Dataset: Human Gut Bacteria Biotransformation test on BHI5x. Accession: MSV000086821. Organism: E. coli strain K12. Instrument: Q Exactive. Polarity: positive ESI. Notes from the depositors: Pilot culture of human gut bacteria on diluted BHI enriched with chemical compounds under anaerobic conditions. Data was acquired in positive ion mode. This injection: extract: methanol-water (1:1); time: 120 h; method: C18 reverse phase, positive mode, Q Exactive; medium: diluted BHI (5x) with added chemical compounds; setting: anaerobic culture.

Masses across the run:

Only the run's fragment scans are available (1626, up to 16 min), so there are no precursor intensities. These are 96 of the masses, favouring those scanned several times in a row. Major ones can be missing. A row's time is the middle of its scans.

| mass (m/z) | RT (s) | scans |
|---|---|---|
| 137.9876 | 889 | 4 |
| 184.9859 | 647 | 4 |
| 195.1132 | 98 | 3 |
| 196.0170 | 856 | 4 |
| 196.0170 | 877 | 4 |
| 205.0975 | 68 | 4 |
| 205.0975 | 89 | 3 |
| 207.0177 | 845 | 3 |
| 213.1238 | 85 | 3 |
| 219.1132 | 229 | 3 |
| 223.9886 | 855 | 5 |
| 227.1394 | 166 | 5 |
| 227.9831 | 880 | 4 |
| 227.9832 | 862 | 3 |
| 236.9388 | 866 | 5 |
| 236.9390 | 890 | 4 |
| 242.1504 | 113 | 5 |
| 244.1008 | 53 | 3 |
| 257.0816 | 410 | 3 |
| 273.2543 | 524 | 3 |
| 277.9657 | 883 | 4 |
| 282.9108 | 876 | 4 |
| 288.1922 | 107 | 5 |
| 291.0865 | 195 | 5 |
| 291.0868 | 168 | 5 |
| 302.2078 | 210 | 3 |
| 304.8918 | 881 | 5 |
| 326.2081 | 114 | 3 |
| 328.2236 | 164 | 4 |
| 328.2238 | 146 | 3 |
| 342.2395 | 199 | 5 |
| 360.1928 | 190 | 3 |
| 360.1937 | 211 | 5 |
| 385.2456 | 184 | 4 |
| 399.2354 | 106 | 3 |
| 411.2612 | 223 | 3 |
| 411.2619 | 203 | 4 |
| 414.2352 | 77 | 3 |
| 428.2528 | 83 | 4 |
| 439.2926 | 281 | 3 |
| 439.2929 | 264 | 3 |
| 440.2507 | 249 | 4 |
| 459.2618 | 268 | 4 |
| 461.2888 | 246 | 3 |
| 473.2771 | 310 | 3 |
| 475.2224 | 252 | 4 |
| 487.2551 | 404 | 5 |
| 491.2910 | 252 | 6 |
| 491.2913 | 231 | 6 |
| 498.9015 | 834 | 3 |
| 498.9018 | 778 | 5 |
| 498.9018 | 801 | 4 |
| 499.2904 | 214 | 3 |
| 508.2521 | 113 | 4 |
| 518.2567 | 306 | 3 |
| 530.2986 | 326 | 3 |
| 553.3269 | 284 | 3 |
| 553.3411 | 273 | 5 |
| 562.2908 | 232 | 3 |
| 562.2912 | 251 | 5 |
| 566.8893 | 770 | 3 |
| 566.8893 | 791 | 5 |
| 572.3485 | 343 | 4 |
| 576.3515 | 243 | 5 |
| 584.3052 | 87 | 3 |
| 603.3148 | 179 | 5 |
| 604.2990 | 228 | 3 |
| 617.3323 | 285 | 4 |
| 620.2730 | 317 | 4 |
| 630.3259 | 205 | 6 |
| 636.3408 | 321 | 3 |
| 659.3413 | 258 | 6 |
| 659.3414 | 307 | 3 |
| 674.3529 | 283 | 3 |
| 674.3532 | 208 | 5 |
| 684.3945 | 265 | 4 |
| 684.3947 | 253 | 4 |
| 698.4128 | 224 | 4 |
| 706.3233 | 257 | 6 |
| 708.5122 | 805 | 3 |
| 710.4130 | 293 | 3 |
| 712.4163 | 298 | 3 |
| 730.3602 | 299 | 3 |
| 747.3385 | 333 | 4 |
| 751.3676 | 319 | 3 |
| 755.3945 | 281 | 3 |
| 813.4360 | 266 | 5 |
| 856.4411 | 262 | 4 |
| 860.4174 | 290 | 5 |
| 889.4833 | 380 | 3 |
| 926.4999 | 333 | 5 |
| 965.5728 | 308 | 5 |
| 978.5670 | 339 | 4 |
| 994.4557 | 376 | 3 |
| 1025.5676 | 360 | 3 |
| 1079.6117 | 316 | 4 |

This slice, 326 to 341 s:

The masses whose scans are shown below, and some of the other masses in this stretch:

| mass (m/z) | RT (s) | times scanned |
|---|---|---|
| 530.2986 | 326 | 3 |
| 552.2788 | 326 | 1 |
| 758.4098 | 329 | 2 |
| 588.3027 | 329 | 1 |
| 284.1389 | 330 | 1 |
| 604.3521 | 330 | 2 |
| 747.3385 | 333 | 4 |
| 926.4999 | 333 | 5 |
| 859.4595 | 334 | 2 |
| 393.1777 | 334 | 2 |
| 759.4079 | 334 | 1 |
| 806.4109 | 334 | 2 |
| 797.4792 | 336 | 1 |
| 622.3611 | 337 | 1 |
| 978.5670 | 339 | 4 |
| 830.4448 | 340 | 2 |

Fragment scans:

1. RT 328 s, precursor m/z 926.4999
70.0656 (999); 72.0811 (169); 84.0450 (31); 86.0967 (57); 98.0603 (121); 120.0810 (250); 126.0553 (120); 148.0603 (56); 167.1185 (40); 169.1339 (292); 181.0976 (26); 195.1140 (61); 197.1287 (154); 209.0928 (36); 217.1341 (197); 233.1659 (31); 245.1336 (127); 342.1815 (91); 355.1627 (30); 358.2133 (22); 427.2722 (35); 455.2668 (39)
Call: [M+H]+ of C45H67N9O12; a weak lead is CCC(C)C(NC(=O)C(Cc1ccccc1)NC(=O)C1CCCN1C(=O)C1CCCN1C(=O)C(N)C(C)C)C(=O)NC(CCC(N)=O)C(=O)N1CCCC1C(=O)NC(CCC(=O)O)C(=O)O or something close to it.
Candidates for C45H67N9O12 [M+H]+, with the chance of each:
- CCC(C)C(NC(=O)C(Cc1ccccc1)NC(=O)C1CCCN1C(=O)C1CCCN1C(=O)C(N)C(C)C)C(=O)NC(CCC(N)=O)C(=O)N1CCCC1C(=O)NC(CCC(=O)O)C(=O)O (15%)
- CC(C)CC(NC(=O)C(Cc1ccccc1)NC(=O)C1CCCN1C(=O)C1CCCN1C(=O)C(N)C(C)C)C(=O)NC(CCC(N)=O)C(=O)N1CCCC1C(=O)NC(CCC(=O)O)C(=O)O (in silico) (4%)
- something else (81%)
Annotated peaks:
- m/z 70.0656 C4H8N+
- m/z 72.0811 C4H10N+
- m/z 86.0967 C5H12N+
- m/z 98.0603 C5H8NO+
- m/z 120.0810 C8H10N+
- m/z 126.0553 C6H8NO2+
- m/z 148.0603 C5H10NO4+
- m/z 169.1339 C9H17N2O+
- m/z 195.1140 C10H15N2O2+
- m/z 197.1287 C10H17N2O2+
- m/z 217.1341 C13H17N2O+
- m/z 245.1336 C19H17+
- m/z 342.1815 C19H24N3O3+

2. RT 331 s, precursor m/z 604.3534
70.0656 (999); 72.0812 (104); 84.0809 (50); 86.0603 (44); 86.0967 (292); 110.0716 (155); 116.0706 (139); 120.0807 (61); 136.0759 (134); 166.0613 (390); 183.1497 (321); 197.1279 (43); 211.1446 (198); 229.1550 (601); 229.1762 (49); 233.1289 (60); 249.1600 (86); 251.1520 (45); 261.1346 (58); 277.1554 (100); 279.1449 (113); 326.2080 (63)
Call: Ion formula probably C26H54NO14+. A better scan would help confirm this.
Annotated peaks:
- m/z 261.1346 C12H21O6+
- m/z 279.1449 C12H23O7+

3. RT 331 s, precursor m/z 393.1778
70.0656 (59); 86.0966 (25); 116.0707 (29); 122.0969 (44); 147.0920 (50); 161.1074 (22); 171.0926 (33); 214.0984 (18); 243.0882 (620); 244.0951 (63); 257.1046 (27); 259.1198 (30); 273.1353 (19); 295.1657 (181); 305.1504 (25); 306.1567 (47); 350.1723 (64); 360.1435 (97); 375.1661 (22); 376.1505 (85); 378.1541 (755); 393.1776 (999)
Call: Likely Cc1cc2c(cc1C)N(CC(O)C(O)C(O)CO)c1[nH]c(=O)[nH]c(=O)c1N2C (C18H24N4O6, [M+H]+).
Candidates for C18H24N4O6 [M+H]+, with the chance of each:
- Cc1cc2c(cc1C)N(CC(O)C(O)C(O)CO)c1[nH]c(=O)[nH]c(=O)c1N2C (72%)
- something else (28%)
Annotated peaks:
- m/z 70.0656 C4H8N+
- m/z 122.0969 C8H12N+
- m/z 147.0920 C9H11N2+
- m/z 171.0926 C11H11N2+
- m/z 243.0882 C12H11N4O2+
- m/z 295.1657 C15H23N2O4+ (loss of C3H2N2O2)
- m/z 350.1723 C17H24N3O5+ (loss of HNCO)
- m/z 360.1435 C17H20N4O5+•
- m/z 376.1505 C18H22N3O6+ (loss of NH3)
- m/z 378.1541 C17H22N4O6+•
- m/z 393.1776 C18H25N4O6+ (precursor)

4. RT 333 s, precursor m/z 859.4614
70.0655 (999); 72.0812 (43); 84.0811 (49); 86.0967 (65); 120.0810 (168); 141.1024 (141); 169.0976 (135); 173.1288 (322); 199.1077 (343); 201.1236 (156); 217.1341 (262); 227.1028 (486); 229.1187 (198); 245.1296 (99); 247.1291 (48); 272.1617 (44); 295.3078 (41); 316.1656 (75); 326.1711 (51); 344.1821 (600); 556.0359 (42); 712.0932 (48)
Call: Likely formula C41H62N8O12 ([M+H]+, ion C41H63N8O12+).
Annotated peaks:
- m/z 70.0655 C4H8N+
- m/z 72.0812 C4H10N+
- m/z 84.0811 C5H10N+
- m/z 86.0967 C5H12N+
- m/z 120.0810 C8H10N+
- m/z 141.1024 C7H13N2O+
- m/z 169.0976 C8H13N2O2+
- m/z 173.1288 C8H17N2O2+
- m/z 199.1077 C9H15N2O3+
- m/z 201.1236 C9H17N2O3+
- m/z 217.1341 C13H17N2O+
- m/z 227.1028 C10H15N2O4+
- m/z 229.1187 C10H17N2O4+
- m/z 245.1296 C14H17N2O2+
- m/z 247.1291 C10H19N2O5+
- m/z 316.1656 C17H22N3O3+
- m/z 326.1711 C15H24N3O5+
- m/z 344.1821 C15H26N3O6+

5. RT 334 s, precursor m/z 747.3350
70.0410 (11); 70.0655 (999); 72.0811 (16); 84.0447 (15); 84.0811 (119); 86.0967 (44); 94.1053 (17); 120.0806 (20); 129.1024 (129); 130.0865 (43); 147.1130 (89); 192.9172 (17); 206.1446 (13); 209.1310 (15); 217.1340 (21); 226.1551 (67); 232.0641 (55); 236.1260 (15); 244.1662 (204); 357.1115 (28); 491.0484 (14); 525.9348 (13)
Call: Low-mass fragments fit 147.1130 C6H15N2O2+, 129.1024 C6H13N2O+, 84.0811 C5H10N+, 70.0655 C4H8N+.

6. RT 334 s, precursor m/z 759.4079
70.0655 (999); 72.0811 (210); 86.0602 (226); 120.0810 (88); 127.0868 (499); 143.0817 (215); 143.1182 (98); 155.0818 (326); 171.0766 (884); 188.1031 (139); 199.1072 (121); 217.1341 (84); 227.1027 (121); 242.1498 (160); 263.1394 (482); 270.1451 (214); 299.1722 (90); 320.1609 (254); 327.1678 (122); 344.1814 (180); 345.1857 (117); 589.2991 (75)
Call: Low-mass fragments fit 171.0766 C7H11N2O3+, 155.0818 C7H11N2O2+, 143.1182 C7H15N2O+, 143.0817 C6H11N2O2+, 127.0868 C6H11N2O+, 120.0810 C8H10N+, 86.0602 C4H8NO+, 72.0811 C4H10N+, 70.0655 C4H8N+.

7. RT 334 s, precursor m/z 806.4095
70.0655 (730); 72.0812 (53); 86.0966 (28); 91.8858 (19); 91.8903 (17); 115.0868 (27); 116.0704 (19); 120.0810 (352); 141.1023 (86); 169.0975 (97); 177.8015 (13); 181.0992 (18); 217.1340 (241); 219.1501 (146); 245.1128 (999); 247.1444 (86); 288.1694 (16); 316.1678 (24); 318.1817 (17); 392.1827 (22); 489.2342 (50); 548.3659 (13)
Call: Likely CC(NC(=O)C(NC(=O)C(N)Cc1ccccc1)C(C)C)C(=O)N1CCCC1C(=O)NC(Cc1ccccc1)C(=O)N1CCCC1C(=O)NC(CCC(=O)O)C(=O)O or a close isomer (C41H55N7O10, [M+H]+). Class: Carboxylic acids and derivatives.
Annotated peaks:
- m/z 70.0655 C4H8N+
- m/z 72.0812 C4H10N+
- m/z 120.0810 C8H10N+
- m/z 141.1023 C7H13N2O+
- m/z 169.0975 C8H13N2O2+
- m/z 217.1340 C13H17N2O+
- m/z 219.1501 C13H19N2O+
- m/z 245.1128 C10H17N2O5+
- m/z 247.1444 C14H19N2O2+
- m/z 489.2342 C24H33N4O7+

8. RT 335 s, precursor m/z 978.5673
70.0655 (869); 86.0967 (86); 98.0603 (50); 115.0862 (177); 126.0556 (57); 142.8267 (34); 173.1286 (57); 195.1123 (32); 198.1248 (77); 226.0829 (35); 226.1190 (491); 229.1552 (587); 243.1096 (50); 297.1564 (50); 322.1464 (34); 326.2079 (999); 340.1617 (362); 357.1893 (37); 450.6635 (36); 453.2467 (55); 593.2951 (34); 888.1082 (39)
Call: Ion formula probably C45H76N11O13+.
Annotated peaks:
- m/z 70.0655 C4H8N+
- m/z 86.0967 C5H12N+
- m/z 98.0603 C5H8NO+
- m/z 115.0862 C5H11N2O+
- m/z 126.0556 C6H8NO2+
- m/z 173.1286 C8H17N2O2+
- m/z 198.1248 C9H16N3O2+
- m/z 226.1190 C10H16N3O3+
- m/z 229.1552 C11H21N2O3+
- m/z 297.1564 C13H21N4O4+
- m/z 326.2079 C16H28N3O4+

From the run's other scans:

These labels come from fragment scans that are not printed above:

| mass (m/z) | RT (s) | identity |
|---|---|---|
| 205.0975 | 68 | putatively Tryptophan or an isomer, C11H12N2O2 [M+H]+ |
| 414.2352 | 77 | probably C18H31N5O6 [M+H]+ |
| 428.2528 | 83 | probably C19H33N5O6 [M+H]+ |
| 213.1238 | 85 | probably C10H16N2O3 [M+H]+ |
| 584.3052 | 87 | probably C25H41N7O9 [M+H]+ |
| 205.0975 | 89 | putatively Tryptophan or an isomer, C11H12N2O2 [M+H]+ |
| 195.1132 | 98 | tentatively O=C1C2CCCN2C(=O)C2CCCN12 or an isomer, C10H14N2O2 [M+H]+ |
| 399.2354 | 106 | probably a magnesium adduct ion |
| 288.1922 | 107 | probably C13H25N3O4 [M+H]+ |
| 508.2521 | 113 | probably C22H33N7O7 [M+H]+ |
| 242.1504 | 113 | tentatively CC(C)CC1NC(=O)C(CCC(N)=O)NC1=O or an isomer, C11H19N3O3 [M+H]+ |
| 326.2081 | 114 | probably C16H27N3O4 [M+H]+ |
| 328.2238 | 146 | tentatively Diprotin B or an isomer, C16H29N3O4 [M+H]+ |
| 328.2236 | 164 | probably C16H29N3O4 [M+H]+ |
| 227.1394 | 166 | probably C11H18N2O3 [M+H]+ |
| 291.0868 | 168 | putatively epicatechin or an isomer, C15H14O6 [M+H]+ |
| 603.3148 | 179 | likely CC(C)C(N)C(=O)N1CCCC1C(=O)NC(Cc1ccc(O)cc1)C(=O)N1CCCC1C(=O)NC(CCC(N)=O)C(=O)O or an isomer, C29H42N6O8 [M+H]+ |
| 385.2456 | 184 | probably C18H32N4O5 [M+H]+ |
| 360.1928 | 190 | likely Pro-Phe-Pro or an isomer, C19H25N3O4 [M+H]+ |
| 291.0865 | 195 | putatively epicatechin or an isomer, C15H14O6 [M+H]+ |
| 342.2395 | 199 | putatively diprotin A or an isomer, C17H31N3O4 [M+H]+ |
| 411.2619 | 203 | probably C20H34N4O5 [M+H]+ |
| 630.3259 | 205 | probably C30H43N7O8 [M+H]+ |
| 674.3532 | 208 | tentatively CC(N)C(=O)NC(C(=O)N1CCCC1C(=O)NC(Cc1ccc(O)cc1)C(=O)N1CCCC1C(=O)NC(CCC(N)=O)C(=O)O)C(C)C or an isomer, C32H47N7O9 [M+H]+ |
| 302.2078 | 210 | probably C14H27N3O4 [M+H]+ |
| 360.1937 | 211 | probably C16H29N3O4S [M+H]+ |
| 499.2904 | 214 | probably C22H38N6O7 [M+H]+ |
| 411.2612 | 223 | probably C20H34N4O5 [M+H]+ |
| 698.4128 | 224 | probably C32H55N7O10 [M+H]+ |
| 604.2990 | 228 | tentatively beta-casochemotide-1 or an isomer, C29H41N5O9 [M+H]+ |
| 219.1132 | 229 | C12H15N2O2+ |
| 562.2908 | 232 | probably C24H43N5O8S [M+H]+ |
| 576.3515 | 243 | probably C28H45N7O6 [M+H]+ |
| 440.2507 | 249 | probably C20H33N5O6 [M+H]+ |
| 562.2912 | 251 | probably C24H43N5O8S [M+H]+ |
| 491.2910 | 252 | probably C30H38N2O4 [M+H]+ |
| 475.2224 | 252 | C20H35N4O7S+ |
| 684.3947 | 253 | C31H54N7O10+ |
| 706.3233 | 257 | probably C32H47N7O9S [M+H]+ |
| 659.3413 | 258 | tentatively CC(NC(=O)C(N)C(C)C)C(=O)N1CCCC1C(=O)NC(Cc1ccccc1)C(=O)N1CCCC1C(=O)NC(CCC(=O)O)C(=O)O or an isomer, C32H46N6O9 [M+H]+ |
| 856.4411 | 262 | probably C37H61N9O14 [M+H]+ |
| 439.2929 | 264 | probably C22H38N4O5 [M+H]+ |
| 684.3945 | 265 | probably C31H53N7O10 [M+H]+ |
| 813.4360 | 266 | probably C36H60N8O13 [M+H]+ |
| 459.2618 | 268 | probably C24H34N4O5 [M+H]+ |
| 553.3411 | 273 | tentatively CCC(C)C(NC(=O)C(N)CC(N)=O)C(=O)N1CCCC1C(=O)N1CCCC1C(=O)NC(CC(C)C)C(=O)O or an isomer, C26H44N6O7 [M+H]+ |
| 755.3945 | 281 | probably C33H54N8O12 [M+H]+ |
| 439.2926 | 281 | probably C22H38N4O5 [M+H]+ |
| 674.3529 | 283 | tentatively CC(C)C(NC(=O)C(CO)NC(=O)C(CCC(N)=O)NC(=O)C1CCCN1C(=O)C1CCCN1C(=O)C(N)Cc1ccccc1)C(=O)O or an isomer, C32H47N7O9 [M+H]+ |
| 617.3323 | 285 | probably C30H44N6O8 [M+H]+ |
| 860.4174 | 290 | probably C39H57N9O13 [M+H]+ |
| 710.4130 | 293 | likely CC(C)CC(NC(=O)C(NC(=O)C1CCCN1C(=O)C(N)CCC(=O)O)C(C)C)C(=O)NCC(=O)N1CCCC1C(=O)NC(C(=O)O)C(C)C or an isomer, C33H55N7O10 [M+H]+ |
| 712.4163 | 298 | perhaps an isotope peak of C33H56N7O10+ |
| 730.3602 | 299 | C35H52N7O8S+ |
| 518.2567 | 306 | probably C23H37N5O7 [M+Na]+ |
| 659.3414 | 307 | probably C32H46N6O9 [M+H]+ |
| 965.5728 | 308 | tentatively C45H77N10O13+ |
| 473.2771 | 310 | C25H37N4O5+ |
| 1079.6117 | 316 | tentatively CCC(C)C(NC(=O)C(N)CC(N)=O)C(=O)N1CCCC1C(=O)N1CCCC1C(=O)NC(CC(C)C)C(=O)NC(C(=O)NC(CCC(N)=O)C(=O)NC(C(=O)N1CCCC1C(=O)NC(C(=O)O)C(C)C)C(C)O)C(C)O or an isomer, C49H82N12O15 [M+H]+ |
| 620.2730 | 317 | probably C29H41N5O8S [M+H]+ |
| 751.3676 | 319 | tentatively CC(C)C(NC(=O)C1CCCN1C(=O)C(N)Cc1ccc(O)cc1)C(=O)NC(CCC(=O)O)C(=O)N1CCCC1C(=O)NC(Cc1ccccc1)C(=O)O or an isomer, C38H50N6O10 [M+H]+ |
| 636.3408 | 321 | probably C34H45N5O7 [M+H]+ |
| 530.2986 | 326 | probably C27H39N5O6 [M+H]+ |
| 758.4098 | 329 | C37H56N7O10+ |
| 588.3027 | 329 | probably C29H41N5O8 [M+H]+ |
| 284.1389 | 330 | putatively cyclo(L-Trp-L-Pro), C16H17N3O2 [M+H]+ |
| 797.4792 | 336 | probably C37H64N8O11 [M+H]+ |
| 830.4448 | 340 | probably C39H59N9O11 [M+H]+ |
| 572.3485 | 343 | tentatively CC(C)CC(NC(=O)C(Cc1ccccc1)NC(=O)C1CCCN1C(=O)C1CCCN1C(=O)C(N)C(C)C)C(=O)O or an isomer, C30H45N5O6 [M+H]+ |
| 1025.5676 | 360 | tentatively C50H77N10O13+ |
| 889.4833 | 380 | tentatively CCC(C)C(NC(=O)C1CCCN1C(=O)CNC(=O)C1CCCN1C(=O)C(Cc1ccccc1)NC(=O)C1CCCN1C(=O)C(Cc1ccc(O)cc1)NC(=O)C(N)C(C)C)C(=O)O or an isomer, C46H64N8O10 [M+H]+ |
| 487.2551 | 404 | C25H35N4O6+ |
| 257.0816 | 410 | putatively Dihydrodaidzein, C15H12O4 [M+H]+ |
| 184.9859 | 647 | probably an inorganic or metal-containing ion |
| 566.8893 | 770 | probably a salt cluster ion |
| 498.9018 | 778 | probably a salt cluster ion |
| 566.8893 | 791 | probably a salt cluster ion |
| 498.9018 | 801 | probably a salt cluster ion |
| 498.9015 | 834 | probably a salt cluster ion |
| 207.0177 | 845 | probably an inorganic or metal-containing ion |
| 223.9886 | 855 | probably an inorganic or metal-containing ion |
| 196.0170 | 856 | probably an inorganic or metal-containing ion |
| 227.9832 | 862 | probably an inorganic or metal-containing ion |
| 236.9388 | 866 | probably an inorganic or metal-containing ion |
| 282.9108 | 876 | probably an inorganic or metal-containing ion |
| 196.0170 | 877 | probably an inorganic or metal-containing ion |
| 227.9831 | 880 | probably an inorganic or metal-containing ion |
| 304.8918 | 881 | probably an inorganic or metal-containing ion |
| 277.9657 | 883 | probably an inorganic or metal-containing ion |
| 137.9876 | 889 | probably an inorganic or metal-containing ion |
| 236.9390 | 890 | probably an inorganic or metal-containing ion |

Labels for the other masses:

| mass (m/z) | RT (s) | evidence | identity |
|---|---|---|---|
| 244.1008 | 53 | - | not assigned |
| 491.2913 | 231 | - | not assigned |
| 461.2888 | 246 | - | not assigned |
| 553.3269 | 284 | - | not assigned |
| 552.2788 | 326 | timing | probably [M+Na]+ of the molecule that gives 530.2986 (C27H39N5O6) |
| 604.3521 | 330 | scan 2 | tentatively C26H54NO14+ |
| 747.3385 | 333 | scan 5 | not assigned |
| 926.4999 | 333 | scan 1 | tentatively CCC(C)C(NC(=O)C(Cc1ccccc1)NC(=O)C1CCCN1C(=O)C1CCCN1C(=O)C(N)C(C)C)C(=O)NC(CCC(N)=O)C(=O)N1CCCC1C(=O)NC(CCC(=O)O)C(=O)O or an isomer, C45H67N9O12 [M+H]+ |
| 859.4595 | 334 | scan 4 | probably C41H62N8O12 [M+H]+ |
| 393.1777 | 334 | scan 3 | likely Cc1cc2c(cc1C)N(CC(O)C(O)C(O)CO)c1[nH]c(=O)[nH]c(=O)c1N2C, C18H24N4O6 [M+H]+ |
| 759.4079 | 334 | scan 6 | not assigned |
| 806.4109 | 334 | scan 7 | likely CC(NC(=O)C(NC(=O)C(N)Cc1ccccc1)C(C)C)C(=O)N1CCCC1C(=O)NC(Cc1ccccc1)C(=O)N1CCCC1C(=O)NC(CCC(=O)O)C(=O)O or an isomer, C41H55N7O10 [M+H]+ |
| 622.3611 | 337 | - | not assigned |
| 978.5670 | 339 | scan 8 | tentatively C45H76N11O13+ |
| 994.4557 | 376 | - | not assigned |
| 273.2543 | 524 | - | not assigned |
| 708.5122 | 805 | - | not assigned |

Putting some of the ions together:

- At 326 s, 2 masses probably come from one molecule, C27H39N5O6: 530.2986 [M+H]+ and 552.2788 [M+Na]+.